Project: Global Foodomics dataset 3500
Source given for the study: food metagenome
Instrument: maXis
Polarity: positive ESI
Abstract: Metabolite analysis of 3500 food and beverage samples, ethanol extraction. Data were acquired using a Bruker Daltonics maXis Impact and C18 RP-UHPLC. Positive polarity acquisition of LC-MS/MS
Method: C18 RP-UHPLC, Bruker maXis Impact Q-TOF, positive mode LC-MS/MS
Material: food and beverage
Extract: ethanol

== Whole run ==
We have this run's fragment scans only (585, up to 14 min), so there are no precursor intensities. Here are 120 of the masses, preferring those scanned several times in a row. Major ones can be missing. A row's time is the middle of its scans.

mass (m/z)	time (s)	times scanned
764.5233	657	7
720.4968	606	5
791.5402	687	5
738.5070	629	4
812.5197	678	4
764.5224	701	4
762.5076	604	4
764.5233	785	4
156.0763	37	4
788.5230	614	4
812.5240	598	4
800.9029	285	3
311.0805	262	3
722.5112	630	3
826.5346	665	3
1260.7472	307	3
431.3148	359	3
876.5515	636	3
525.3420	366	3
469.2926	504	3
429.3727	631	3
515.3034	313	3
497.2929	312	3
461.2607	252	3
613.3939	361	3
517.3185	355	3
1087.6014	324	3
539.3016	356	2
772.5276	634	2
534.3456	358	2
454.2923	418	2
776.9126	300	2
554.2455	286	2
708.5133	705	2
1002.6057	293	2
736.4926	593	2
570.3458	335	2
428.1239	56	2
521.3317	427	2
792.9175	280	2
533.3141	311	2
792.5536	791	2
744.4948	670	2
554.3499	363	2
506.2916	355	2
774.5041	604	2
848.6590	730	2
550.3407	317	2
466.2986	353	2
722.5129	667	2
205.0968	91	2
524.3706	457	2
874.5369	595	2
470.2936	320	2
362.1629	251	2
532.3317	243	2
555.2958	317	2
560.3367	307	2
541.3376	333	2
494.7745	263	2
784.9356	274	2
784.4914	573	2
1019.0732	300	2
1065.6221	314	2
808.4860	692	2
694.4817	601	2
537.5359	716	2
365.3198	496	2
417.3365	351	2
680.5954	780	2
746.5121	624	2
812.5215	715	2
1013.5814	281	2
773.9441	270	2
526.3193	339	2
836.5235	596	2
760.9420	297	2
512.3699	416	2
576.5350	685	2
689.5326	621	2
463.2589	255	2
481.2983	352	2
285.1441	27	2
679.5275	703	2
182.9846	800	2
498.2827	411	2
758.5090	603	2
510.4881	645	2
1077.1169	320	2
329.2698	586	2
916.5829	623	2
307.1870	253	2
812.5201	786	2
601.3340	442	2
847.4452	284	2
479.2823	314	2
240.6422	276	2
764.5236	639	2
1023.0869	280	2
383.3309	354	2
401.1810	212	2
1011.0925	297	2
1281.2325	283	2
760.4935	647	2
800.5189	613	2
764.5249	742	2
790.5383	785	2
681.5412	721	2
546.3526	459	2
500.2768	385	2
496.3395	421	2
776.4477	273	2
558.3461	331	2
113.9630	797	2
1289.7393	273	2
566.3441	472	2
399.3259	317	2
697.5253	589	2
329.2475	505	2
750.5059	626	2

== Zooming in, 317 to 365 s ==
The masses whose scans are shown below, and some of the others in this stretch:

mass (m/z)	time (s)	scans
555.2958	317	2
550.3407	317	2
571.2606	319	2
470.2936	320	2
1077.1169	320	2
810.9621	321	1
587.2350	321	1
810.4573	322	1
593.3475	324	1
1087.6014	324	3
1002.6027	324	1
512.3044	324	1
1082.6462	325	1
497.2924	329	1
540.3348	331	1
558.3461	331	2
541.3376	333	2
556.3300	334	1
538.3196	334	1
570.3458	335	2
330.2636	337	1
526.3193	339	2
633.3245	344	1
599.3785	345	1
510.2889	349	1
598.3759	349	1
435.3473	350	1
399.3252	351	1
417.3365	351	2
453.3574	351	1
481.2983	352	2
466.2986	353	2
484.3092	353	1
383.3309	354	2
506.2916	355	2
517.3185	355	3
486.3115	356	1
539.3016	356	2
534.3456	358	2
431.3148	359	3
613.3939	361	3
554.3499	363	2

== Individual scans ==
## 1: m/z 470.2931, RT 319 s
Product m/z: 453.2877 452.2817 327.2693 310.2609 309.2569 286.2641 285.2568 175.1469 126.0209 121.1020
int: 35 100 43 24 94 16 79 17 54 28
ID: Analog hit: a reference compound | CC(CCC(=O)NCCS(=O)(=O)O)C1CCC2C3CCC4CCCCC4(C)C3CC(O)C12C | [M+H]+ | delta -14.0157 | -CH2. So [M+H]+ of C25H43NO5S. Likely change: one CH2 fewer (demethylated form or lower homolog). The formula is firmer than the structure.
Peak assignments: 126.0209 C2H8NO3S+; 175.1469 C13H19+; 285.2568 C21H33+; 309.2569 C23H33+; 327.2693 C20H39OS+; 452.2817 C25H42NO4S+ loss of H2O

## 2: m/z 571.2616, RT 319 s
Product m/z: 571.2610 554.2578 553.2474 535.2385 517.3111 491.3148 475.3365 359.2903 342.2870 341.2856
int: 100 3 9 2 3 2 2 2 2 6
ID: Precursor loses H2O to 553.2474, 2 H2O to 535.2385. No formula scored well. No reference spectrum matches.

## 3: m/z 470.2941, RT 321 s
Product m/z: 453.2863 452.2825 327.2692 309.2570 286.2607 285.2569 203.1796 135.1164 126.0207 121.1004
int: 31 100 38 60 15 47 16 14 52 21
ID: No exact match. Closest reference: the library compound, CC(CCC(=O)NCCS(=O)(=O)O)C1CCC2C3CCC4CCCCC4(C)C3CC(O)C12C ([M+H]+ 484.3091), shifted by -14.0157 (-CH2). Formula C25H43NO5S, [M+H]+. Most simply one CH2 fewer (demethylated form or lower homolog), position undetermined. The link is tentative.
Peak assignments: 121.1004 C9H13+; 126.0207 C2H8NO3S+; 135.1164 C10H15+; 285.2569 C21H33+; 309.2570 C23H33+; 327.2692 C20H39OS+; 452.2825 C25H42NO4S+ loss of H2O

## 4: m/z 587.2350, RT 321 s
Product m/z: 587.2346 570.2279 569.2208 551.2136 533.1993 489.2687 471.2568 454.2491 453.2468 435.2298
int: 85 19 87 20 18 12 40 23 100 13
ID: Precursor loses H2O to 569.2208, 3 H2O to 533.1993. Candidate ion formulas, none certain: C26H45ClN2NaO5S2+, score 0.25. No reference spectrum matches.

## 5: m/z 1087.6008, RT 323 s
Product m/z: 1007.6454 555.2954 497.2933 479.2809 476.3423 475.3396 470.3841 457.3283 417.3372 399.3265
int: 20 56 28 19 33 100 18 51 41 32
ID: Composition C54H96NaO16S2+; not identified further. Confidence 0.97. Likely class: Steroids and steroid derivatives.
Peak assignments: 399.3265 C24H47O2S+; 417.3372 C24H49O3S+; 1007.6454 C54H96NaO13S+ loss of SO3

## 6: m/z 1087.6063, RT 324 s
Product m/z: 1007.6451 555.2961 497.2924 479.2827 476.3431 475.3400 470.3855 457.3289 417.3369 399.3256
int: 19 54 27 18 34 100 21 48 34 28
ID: Composition C54H96NaO16S2+; not identified further. Confidence 0.97. Likely class: Steroids and steroid derivatives.
Peak assignments: 417.3369 C24H49O3S+; 1007.6451 C54H96NaO13S+ loss of SO3

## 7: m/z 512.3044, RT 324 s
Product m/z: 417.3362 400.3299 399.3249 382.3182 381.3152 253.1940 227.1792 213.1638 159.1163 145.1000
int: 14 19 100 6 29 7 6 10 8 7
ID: Fragments with one fitting formula: 159.1163 C12H15+, 145.1000 C11H13+. No formula scored well. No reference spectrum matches.

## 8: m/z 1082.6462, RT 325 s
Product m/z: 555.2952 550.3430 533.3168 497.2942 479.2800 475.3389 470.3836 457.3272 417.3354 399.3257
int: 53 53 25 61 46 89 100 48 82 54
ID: Likely formula C27H48O8S ([2M+NH4]+, ion C54H100NO16S2+). Confidence 0.88. Likely class: Steroids and steroid derivatives. This ion alone may not settle the call.
Peak assignments: 417.3354 C27H45O3+; 457.3272 C29H45O4+

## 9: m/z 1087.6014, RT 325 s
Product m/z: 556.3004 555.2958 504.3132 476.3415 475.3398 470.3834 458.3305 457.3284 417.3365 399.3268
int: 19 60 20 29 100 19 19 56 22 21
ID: Comes out with scan 8, and the two masses fit one molecule, C27H48O8S, as [2M+NH4]+ there and [2M+Na]+ here. The ion is then C54H96NaO16S2+.
Peak assignments: 399.3268 C24H47O2S+; 417.3365 C24H49O3S+

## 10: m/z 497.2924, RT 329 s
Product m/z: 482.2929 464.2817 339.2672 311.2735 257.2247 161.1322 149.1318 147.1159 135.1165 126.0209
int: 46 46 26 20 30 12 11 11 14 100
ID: Comes out with scan 8, and the two masses fit one molecule, C27H48O8S, as [2M+NH4]+ there and [M+H-2H2O]+ here. So this ion is probably C27H45O6S+.

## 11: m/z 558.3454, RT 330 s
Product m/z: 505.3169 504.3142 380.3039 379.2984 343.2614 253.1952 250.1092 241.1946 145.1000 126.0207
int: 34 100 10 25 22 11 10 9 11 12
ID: [M+H]+ of C29H51NO7S; a weak lead is CC(CCCC(C)C1CCC2C3C(O)CC4CC(O)CCC4(C)C3CC(O)C12C)C(=O)NCCS(=O)(=O)O or something close to it. Confidence 0.50. Likely class: Steroids and steroid derivatives.
Peak assignments: 126.0207 C2H8NO3S+; 145.1000 C11H13+; 241.1946 C18H25+; 250.1092 C10H20NO4S+; 343.2614 C23H35O2+; 379.2984 C27H39O+; 504.3142 C29H46NO4S+ loss of 3 H2O
Chance of each structure for C29H51NO7S [M+H]+: 39% CC(CCCC(C)C1CCC2C3C(O)CC4CC(O)CCC4(C)C3CC(O)C12C)C(=O)NCCS(=O)(=O)O; 61% other

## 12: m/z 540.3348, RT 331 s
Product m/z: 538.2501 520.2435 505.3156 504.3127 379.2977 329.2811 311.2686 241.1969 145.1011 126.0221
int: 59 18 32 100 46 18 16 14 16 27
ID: Composition C29H50NO6S+; not identified further. Confidence 0.96. Likely class: Steroids and steroid derivatives.
Peak assignments: 126.0221 C2H8NO3S+; 145.1011 C11H13+; 241.1969 C15H29S+; 329.2811 C23H37O+; 379.2977 C27H39O+; 504.3127 C29H46NO4S+ loss of 2 H2O
Chance of each structure for C29H51NO7S [M+H-H2O]+: 30% CC(CCCC(C)C1CCC2C3C(O)CC4CC(O)CCC4(C)C3CC(O)C12C)C(=O)NCCS(=O)(=O)O; 3% CC(CCCC(C)C1CCC2C3C(O)CC4CC(O)CC(O)C4(C)C3CCC12C)C(=O)NCCS(=O)(=O)O; 67% other

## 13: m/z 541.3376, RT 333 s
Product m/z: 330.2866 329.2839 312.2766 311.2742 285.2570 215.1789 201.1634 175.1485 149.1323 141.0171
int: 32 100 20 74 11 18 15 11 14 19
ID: Likely formula C29H48O9 ([M+H]+, ion C29H49O9+). Confidence 0.91. Likely class: Steroids and steroid derivatives.
Peak assignments: 141.0171 C6H5O4+; 149.1323 C11H17+; 201.1634 C15H21+; 215.1789 C16H23+; 285.2570 C21H33+; 329.2839 C23H37O+

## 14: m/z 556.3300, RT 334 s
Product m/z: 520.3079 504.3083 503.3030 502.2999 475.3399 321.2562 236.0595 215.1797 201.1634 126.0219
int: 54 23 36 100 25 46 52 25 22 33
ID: Likely formula C29H49NO7S ([M+H]+, ion C29H50NO7S+). Confidence 0.83. Likely class: Steroids and steroid derivatives.
Peak assignments: 126.0219 C2H8NO3S+; 201.1634 C15H21+; 475.3399 C29H47O5+ loss of H3NO2S; 520.3079 C29H46NO5S+ loss of 2 H2O
Chance of each structure for C29H49NO7S [M+H]+: 23% CC(C(=O)CCC(C)C1CCC2C3C(O)CC4CC(O)CCC4(C)C3CCC12C)C(=O)NCCS(=O)(=O)O (in silico); 77% other

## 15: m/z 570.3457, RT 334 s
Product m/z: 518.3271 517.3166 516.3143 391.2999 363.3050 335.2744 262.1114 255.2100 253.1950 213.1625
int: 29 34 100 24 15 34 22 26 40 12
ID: Level 3: related to the [M+H-H2O]+ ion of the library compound, CC(CCC(O)C(C)C(=O)NCCS(=O)(=O)O)C1CCC2C3C(O)CC4CC(O)CCC4(C)C3CC(O)C12C, with +CH2 (+14.0157 Da). Ion formula C30H52NO7S+. Treat the relationship as a lead only.
Peak assignments: 213.1625 C16H21+; 253.1950 C19H25+; 255.2100 C19H27+; 335.2744 C22H39S+; 363.3050 C24H43S+; 391.2999 C25H43OS+; 516.3143 C30H46NO4S+ loss of 3 H2O

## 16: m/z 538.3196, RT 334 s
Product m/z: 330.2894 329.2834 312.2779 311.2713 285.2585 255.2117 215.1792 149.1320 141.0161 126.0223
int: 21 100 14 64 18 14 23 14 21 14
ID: Ion formula probably C29H48NO6S+. Confidence 0.80.
Peak assignments: 126.0223 C2H8NO3S+; 149.1320 C11H17+; 215.1792 C16H23+; 285.2585 C18H37S+; 311.2713 C23H35+; 329.2834 C23H37O+

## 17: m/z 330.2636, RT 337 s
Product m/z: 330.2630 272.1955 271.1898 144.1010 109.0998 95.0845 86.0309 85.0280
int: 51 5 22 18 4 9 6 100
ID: Level 3: CAR 11:0 | C18H35NO4 | [M+H]+. The spectrum gives chain length, not branching or attachment site.
Peak assignments: 85.0280 C4H5O2+; 95.0845 C7H11+; 109.0998 C8H13+; 144.1010 C7H14NO2+; 271.1898 C15H27O4+ loss of C3H9N; 330.2630 C18H36NO4+ (precursor)

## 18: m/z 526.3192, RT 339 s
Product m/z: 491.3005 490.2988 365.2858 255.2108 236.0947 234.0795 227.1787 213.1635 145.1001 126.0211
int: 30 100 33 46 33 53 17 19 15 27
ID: Composition C28H48NO6S+; not identified further. Confidence 0.99. Likely class: Steroids and steroid derivatives.
Peak assignments: 126.0211 C2H8NO3S+; 145.1001 C11H13+; 213.1635 C16H21+; 227.1787 C17H23+; 234.0795 C9H16NO4S+; 236.0947 C9H18NO4S+; 365.2858 C23H41OS+

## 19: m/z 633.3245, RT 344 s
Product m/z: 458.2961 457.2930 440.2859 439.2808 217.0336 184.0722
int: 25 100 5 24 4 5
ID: Likely formula C32H50O11 ([M+Na]+, ion C32H50NaO11+). Confidence 0.94. Likely class: Steroids and steroid derivatives.
Peak assignments: 217.0336 C8H9O7+; 457.2930 C28H41O5+

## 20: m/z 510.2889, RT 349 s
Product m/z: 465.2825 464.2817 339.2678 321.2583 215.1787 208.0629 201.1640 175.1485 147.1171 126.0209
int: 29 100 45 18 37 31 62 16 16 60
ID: Ion formula probably C27H44NO6S+. Confidence 0.58.
Peak assignments: 126.0209 C2H8NO3S+; 147.1171 C11H15+; 208.0629 C7H14NO4S+; 215.1787 C16H23+; 321.2583 C21H37S+; 339.2678 C24H35O+; 464.2817 C26H42NO4S+ loss of CH2O2
Chance of each structure for C27H45NO7S [M+H-H2O]+: 14% CC(CCC(=O)NCCS(=O)(=O)O)C1CCC2C3C(O)CC4CC(OC=O)CCC4(C)C3CCC12C (in silico); 86% other

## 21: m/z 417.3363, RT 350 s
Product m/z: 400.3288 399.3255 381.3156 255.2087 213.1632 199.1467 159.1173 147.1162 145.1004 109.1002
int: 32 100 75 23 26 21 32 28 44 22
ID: Composition C27H45O3+; not identified further. Confidence 1.00. Likely class: Steroids and steroid derivatives. Possibly formed in the source.
Peak assignments: 109.1002 C8H13+; 145.1004 C11H13+; 147.1162 C11H15+; 199.1467 C15H19+; 213.1632 C16H21+; 255.2087 C19H27+; 399.3255 C27H43O2+ loss of H2O

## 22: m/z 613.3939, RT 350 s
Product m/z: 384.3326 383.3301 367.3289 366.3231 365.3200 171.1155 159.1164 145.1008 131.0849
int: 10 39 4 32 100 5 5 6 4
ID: Likely formula C33H56O10 ([M+H]+, ion C33H57O10+). Much of the strong signal is not assigned to this ion.

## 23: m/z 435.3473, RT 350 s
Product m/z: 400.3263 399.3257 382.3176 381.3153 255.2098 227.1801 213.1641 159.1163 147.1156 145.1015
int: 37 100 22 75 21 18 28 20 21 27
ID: Composition C27H47O4+; not identified further. This ion alone may not settle the call. Confidence 0.93.
Peak assignments: 147.1156 C11H15+; 159.1163 C12H15+; 381.3153 C27H41O+ loss of 3 H2O; 399.3257 C27H43O2+ loss of 2 H2O

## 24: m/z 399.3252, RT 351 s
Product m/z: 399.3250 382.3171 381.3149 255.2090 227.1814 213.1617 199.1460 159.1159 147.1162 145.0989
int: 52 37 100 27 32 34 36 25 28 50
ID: Fragments with one fitting formula: 159.1159 C12H15+, 147.1162 C11H15+. No formula scored well. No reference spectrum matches.

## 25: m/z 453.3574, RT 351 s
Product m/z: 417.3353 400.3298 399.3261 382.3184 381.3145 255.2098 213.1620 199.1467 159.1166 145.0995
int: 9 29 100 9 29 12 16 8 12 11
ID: Composition C27H49O5+; not identified further.

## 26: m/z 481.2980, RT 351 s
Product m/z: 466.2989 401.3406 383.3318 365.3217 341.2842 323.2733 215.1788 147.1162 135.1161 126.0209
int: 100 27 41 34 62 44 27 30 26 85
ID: Likely formula C27H48O7S ([M+H-2H2O]+, ion C27H45O5S+). Confidence 0.76. Likely class: Steroids and steroid derivatives. This scan alone may not settle the call.
Peak assignments: 135.1161 C10H15+; 147.1162 C11H15+; 215.1788 C16H23+; 323.2733 C24H35+; 341.2842 C21H41OS+; 365.3217 C24H45S+; 401.3406 C27H45O2+ loss of SO3

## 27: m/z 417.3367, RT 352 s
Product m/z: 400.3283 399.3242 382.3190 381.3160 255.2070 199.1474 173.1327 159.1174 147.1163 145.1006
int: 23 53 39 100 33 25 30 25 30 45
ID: Neutral formula C27H48O5 ([M+H-2H2O]+); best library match 5beta-Bufol, SMILES CC(CCCC(C)(O)CO)C1CCC2C3C(O)CC4CC(O)CCC4(C)C3CC(O)C12C. No standard was run, so an isomer is possible. (Steroids and steroid derivatives).
Peak assignments: 145.1006 C11H13+; 147.1163 C11H15+; 199.1474 C15H19+; 399.3242 C27H43O2+ loss of H2O

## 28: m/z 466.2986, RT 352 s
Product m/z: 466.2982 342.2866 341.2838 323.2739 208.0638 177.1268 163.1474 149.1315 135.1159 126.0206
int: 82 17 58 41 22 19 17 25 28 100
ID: Composition C26H44NO4S+; not identified further. Confidence 1.00. Likely class: Steroids and steroid derivatives.
Peak assignments: 126.0206 C2H8NO3S+; 135.1159 C10H15+; 149.1315 C11H17+; 163.1474 C12H19+; 177.1268 C12H17O+; 208.0638 C7H14NO4S+; 323.2739 C21H39S+; 341.2838 C24H37O+; 466.2982 C26H44NO4S+ (precursor)

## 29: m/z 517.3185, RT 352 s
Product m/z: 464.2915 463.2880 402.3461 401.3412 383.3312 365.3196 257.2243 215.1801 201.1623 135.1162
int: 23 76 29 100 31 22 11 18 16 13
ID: Elutes with scan 26, and the two masses fit one molecule, C27H48O7S, as [M+H-2H2O]+ there and [M+H]+ here. The ion is then C27H49O7S+.
Peak assignments: 135.1162 C10H15+; 201.1623 C15H21+; 257.2243 C19H29+; 383.3312 C24H47OS+; 401.3412 C24H49O2S+

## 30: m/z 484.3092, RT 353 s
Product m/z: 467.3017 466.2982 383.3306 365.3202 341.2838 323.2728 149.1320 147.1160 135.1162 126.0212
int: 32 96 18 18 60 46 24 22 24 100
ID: Putatively Taurolithocholic acid (C26H45NO5S, [M+H]+): O=C(CCC(C)C1CCC2C3CCC4CC(O)CCC4(C)C3CCC12C)NCCS(=O)(=O)O Ambiguous: CC(CCC(=O)NCCS(=O)(=O)O)C1CCC2C3CCC4CCCCC4(C)C3CC(O)C12C fits too. Class: Lipids and lipid-like molecules / Steroids and steroid derivatives.
Peak assignments: 126.0212 C2H8NO3S+; 135.1162 C10H15+; 147.1160 C11H15+; 149.1320 C11H17+; 323.2728 C24H35+; 341.2838 C24H37O+; 466.2982 C26H44NO4S+ loss of H2O

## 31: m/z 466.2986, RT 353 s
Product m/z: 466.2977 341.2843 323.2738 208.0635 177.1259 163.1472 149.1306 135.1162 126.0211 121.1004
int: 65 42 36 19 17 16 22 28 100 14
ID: Appears at about the same time as scan 30, and together they fit one molecule, C26H45NO5S, as [M+H]+ there and [M+H-H2O]+ here. The ion is then C26H44NO4S+.
Peak assignments: 121.1004 C9H13+; 126.0211 C2H8NO3S+; 135.1162 C10H15+; 163.1472 C12H19+; 177.1259 C12H17O+; 208.0635 C7H14NO4S+; 323.2738 C21H39S+; 341.2843 C21H41OS+; 466.2977 C26H44NO4S+ (precursor)

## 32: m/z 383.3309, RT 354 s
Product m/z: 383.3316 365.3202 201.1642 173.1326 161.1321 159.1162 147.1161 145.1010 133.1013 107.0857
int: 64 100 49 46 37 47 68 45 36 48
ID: Fragments with one fitting formula: 161.1321 C12H17+, 159.1162 C12H15+, 147.1161 C11H15+, 145.1010 C11H13+, 133.1013 C10H13+, 107.0857 C8H11+. No formula scored well. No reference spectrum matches.

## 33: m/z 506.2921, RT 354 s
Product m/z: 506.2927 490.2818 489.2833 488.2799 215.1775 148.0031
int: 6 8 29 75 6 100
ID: Appears at about the same time as scan 30, and together they fit one molecule, C26H45NO5S, as [M+H]+ there and [M+Na]+ here. That would make the ion C26H45NNaO5S+.
Peak assignments: 215.1775 C16H23+; 488.2799 C26H43NNaO4S+ loss of H2O; 506.2927 C26H45NNaO5S+ (precursor)
Chance of each structure for C26H45NO5S [M+Na]+: 8% CC(CCC(=O)NCCS(=O)(=O)O)C1CCC2C3C(O)CC4CCCCC4(C)C3CCC12C; 4% CC(CCC(=O)NCCS(=O)(=O)O)C1CCC2C3CCC4CC(O)CCC4(C)C3CC(C)C12; 88% other

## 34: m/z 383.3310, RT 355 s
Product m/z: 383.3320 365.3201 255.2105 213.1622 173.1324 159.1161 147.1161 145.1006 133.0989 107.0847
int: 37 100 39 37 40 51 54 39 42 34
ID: Composition C27H43O+; not identified further. Confidence 0.98. Likely class: Steroids and steroid derivatives.
Peak assignments: 107.0847 C8H11+; 145.1006 C11H13+; 147.1161 C11H15+; 159.1161 C12H15+; 173.1324 C13H17+; 213.1622 C16H21+; 255.2105 C19H27+; 365.3201 C27H41+ loss of H2O; 383.3320 C27H43O+ (precursor)
Chance of each structure: 7% 5beta-Cholest-25-ene-3alpha,7alpha,12alpha-triol, C=C(C)CCCC(C)C1CCC2C3C(O)CC4CC(O)CCC4(C)C3CC(O)C12C as [M+H-2H2O]+; 7% 7-dehydrodesmosterol, CC(C)=CCCC(C)C1CCC2C3=CC=C4CC(O)CCC4(C)C3CCC21C as [M+H]+; 86% other

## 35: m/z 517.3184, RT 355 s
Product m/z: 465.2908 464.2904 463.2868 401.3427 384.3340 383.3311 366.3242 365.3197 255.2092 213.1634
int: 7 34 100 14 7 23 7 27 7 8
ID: Comes out with scan 26, and the two masses fit one molecule, C27H48O7S, as [M+H-2H2O]+ there and [M+H]+ here. That would make the ion C27H49O7S+.
Peak assignments: 213.1634 C16H21+; 255.2092 C19H27+; 383.3311 C24H47OS+; 401.3427 C24H49O2S+; 463.2868 C27H43O4S+ loss of 3 H2O
Chance of each structure for C27H48O7S [M+H]+: 13% CC(CCCC(C)C1CCC2C3C(O)CC4CC(O)CCC4(C)C3CC(O)C12C)COS(=O)(=O)O (in silico); 87% other

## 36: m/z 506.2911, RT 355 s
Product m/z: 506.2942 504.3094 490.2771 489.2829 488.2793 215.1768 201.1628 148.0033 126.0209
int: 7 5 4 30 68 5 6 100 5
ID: Appears at about the same time as scan 30, and together they fit one molecule, C26H45NO5S, as [M+H]+ there and [M+Na]+ here. That would make the ion C26H45NNaO5S+.
Peak assignments: 126.0209 C2H8NO3S+; 148.0033 C2H7NNaO3S+; 201.1628 C15H21+; 488.2793 C26H43NNaO4S+ loss of H2O; 506.2942 C26H45NNaO5S+ (precursor)
Chance of each structure for C26H45NO5S [M+Na]+: 8% CC(CCC(=O)NCCS(=O)(=O)O)C1CCC2C3C(O)CC4CCCCC4(C)C3CCC12C; 4% CC(CCC(=O)NCCS(=O)(=O)O)C1CCC2C3CCC4CC(O)CCC4(C)C3CC(C)C12; 88% other

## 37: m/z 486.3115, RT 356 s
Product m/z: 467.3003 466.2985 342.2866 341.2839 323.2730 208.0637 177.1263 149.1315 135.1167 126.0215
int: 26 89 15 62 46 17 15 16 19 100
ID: Fragments with one fitting formula: 149.1315 C11H17+, 135.1167 C10H15+. No formula scored well. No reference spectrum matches.

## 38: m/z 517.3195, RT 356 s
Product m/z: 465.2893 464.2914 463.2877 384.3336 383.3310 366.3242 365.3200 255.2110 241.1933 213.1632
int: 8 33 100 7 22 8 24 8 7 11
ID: Comes out with scan 26, and the two masses fit one molecule, C27H48O7S, as [M+H-2H2O]+ there and [M+H]+ here. That would make the ion C27H49O7S+.
Peak assignments: 213.1632 C16H21+; 241.1933 C18H25+; 383.3310 C24H47OS+; 463.2877 C27H43O4S+ loss of 3 H2O

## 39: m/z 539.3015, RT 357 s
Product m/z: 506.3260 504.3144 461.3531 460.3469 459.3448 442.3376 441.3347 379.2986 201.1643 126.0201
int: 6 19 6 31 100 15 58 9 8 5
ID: Composition C27H48NaO7S+; not identified further. This scan alone may not settle the call.

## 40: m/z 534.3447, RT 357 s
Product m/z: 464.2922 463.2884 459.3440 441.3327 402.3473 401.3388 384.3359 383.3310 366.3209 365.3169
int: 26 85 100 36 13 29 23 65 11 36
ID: Ion formula probably C27H52NO7S+. This ion alone may not settle the call.

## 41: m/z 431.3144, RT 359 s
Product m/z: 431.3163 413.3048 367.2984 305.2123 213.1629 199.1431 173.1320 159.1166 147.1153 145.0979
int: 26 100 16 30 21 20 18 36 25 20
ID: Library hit: C(O)C(CCCC(C)C1CCC2C3C(O)CC4CC(O)CCC4(C)C3CC(O)C12C)C(=O)O; C27H46O6; [M+H-2H2O]+. Regioisomers cannot be ruled out by MS2.
Peak assignments: 147.1153 C11H15+; 159.1166 C12H15+; 173.1320 C13H17+; 213.1629 C16H21+; 413.3048 C27H41O3+ loss of H2O; 431.3163 C27H43O4+ (precursor)

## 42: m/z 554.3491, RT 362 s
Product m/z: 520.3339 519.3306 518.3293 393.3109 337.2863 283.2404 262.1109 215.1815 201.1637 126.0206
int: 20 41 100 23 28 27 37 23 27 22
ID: Composition C30H52NO6S+; not identified further. Confidence 0.96. Likely class: Steroids and steroid derivatives.
Peak assignments: 126.0206 C2H8NO3S+; 201.1637 C15H21+; 215.1815 C13H27S+; 283.2404 C21H31+; 337.2863 C25H37+; 518.3293 C30H48NO4S+ loss of 2 H2O

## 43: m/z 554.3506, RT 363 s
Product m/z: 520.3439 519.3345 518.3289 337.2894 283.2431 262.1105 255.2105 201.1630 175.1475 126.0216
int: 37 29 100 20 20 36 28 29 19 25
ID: Composition C30H52NO6S+; not identified further. Confidence 0.96. Likely class: Steroids and steroid derivatives.
Peak assignments: 126.0216 C2H8NO3S+; 175.1475 C13H19+; 201.1630 C15H21+; 255.2105 C19H27+; 262.1105 C11H20NO4S+; 283.2431 C18H35S+; 337.2894 C22H41S+; 518.3289 C30H48NO4S+ loss of 2 H2O

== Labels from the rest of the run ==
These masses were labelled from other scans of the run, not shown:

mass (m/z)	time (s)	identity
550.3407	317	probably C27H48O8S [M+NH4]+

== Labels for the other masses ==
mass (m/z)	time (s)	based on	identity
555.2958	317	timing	probably [M+Na]+ of the molecule that gives 550.3407 (C27H48O8S)
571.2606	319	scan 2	unlabelled
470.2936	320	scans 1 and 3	probably C25H43NO5S [M+H]+
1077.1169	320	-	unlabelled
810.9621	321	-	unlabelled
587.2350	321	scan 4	unlabelled
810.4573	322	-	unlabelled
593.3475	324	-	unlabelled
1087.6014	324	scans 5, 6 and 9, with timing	probably [2M+Na]+ of the molecule that gives 1082.6462 (C27H48O8S)
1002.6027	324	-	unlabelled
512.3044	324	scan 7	unlabelled
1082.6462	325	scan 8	probably C27H48O8S [2M+NH4]+
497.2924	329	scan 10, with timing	probably [M+H-2H2O]+ of the molecule that gives 1082.6462 (C27H48O8S)
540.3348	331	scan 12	C29H50NO6S+
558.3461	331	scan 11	tentatively CC(CCCC(C)C1CCC2C3C(O)CC4CC(O)CCC4(C)C3CC(O)C12C)C(=O)NCCS(=O)(=O)O or an isomer, C29H51NO7S [M+H]+
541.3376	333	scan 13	probably C29H48O9 [M+H]+
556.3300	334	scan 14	probably C29H49NO7S [M+H]+
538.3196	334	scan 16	tentatively C29H48NO6S+
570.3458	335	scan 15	C30H52NO7S+
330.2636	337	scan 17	CAR 11:0, C18H35NO4 [M+H]+
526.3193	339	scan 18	C28H48NO6S+
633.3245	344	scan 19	probably C32H50O11 [M+Na]+
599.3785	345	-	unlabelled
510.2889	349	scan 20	tentatively C27H44NO6S+
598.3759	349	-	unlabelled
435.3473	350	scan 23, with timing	probably [M+H-H2O]+ of the molecule that gives 417.3365 (putatively 5beta-Bufol)
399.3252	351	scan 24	unlabelled
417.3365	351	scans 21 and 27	putatively 5beta-Bufol, C27H48O5 [M+H-2H2O]+
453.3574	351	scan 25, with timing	probably [M+H]+ of the molecule that gives 417.3365 (putatively 5beta-Bufol)
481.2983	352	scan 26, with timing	probably [M+H-2H2O]+ of the molecule that gives 517.3185 (C27H48O7S)
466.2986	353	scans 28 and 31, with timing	probably [M+H-H2O]+ of the molecule that gives 484.3092 (putatively Taurolithocholic acid or an isomer)
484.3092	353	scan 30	putatively Taurolithocholic acid or an isomer, C26H45NO5S [M+H]+
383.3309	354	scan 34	C27H43O+
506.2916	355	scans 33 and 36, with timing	probably [M+Na]+ of the molecule that gives 484.3092 (putatively Taurolithocholic acid or an isomer)
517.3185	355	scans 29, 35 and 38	probably C27H48O7S [M+H]+
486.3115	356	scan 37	unlabelled
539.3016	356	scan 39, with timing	probably [M+Na]+ of the molecule that gives 517.3185 (C27H48O7S)
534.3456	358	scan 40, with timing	probably [M+NH4]+ of the molecule that gives 517.3185 (C27H48O7S)
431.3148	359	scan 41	putatively CC(CCCC(CO)C(=O)O)C1CCC2C3C(O)CC4CC(O)CCC4(C)C3CC(O)C12C, C27H46O6 [M+H-2H2O]+
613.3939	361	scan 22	probably C33H56O10 [M+H]+ (the spectrum may be mixed)
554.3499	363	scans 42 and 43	C30H52NO6S+

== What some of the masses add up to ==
- At 317 s, 2 masses probably come from one molecule, C27H48O8S: 550.3407 [M+NH4]+ and 555.2958 [M+Na]+.
- At 325 s, 3 masses probably come from one molecule, C27H48O8S: 1082.6462 [2M+NH4]+, 497.2924 [M+H-2H2O]+ and 1087.6014 [2M+Na]+.
- At 351 s, 3 masses probably come from one molecule, putatively 5beta-Bufol (C27H48O5): 417.3365 [M+H-2H2O]+, 453.3574 [M+H]+ and 435.3473 [M+H-H2O]+.
- At 353 s, 3 masses probably come from one molecule, putatively Taurolithocholic acid or an isomer (C26H45NO5S): 484.3092 [M+H]+, 506.2916 [M+Na]+ and 466.2986 [M+H-H2O]+.
- At 355 s, 4 masses probably come from one molecule, C27H48O7S: 517.3185 [M+H]+, 539.3016 [M+Na]+, 534.3456 [M+NH4]+ and 481.2983 [M+H-2H2O]+.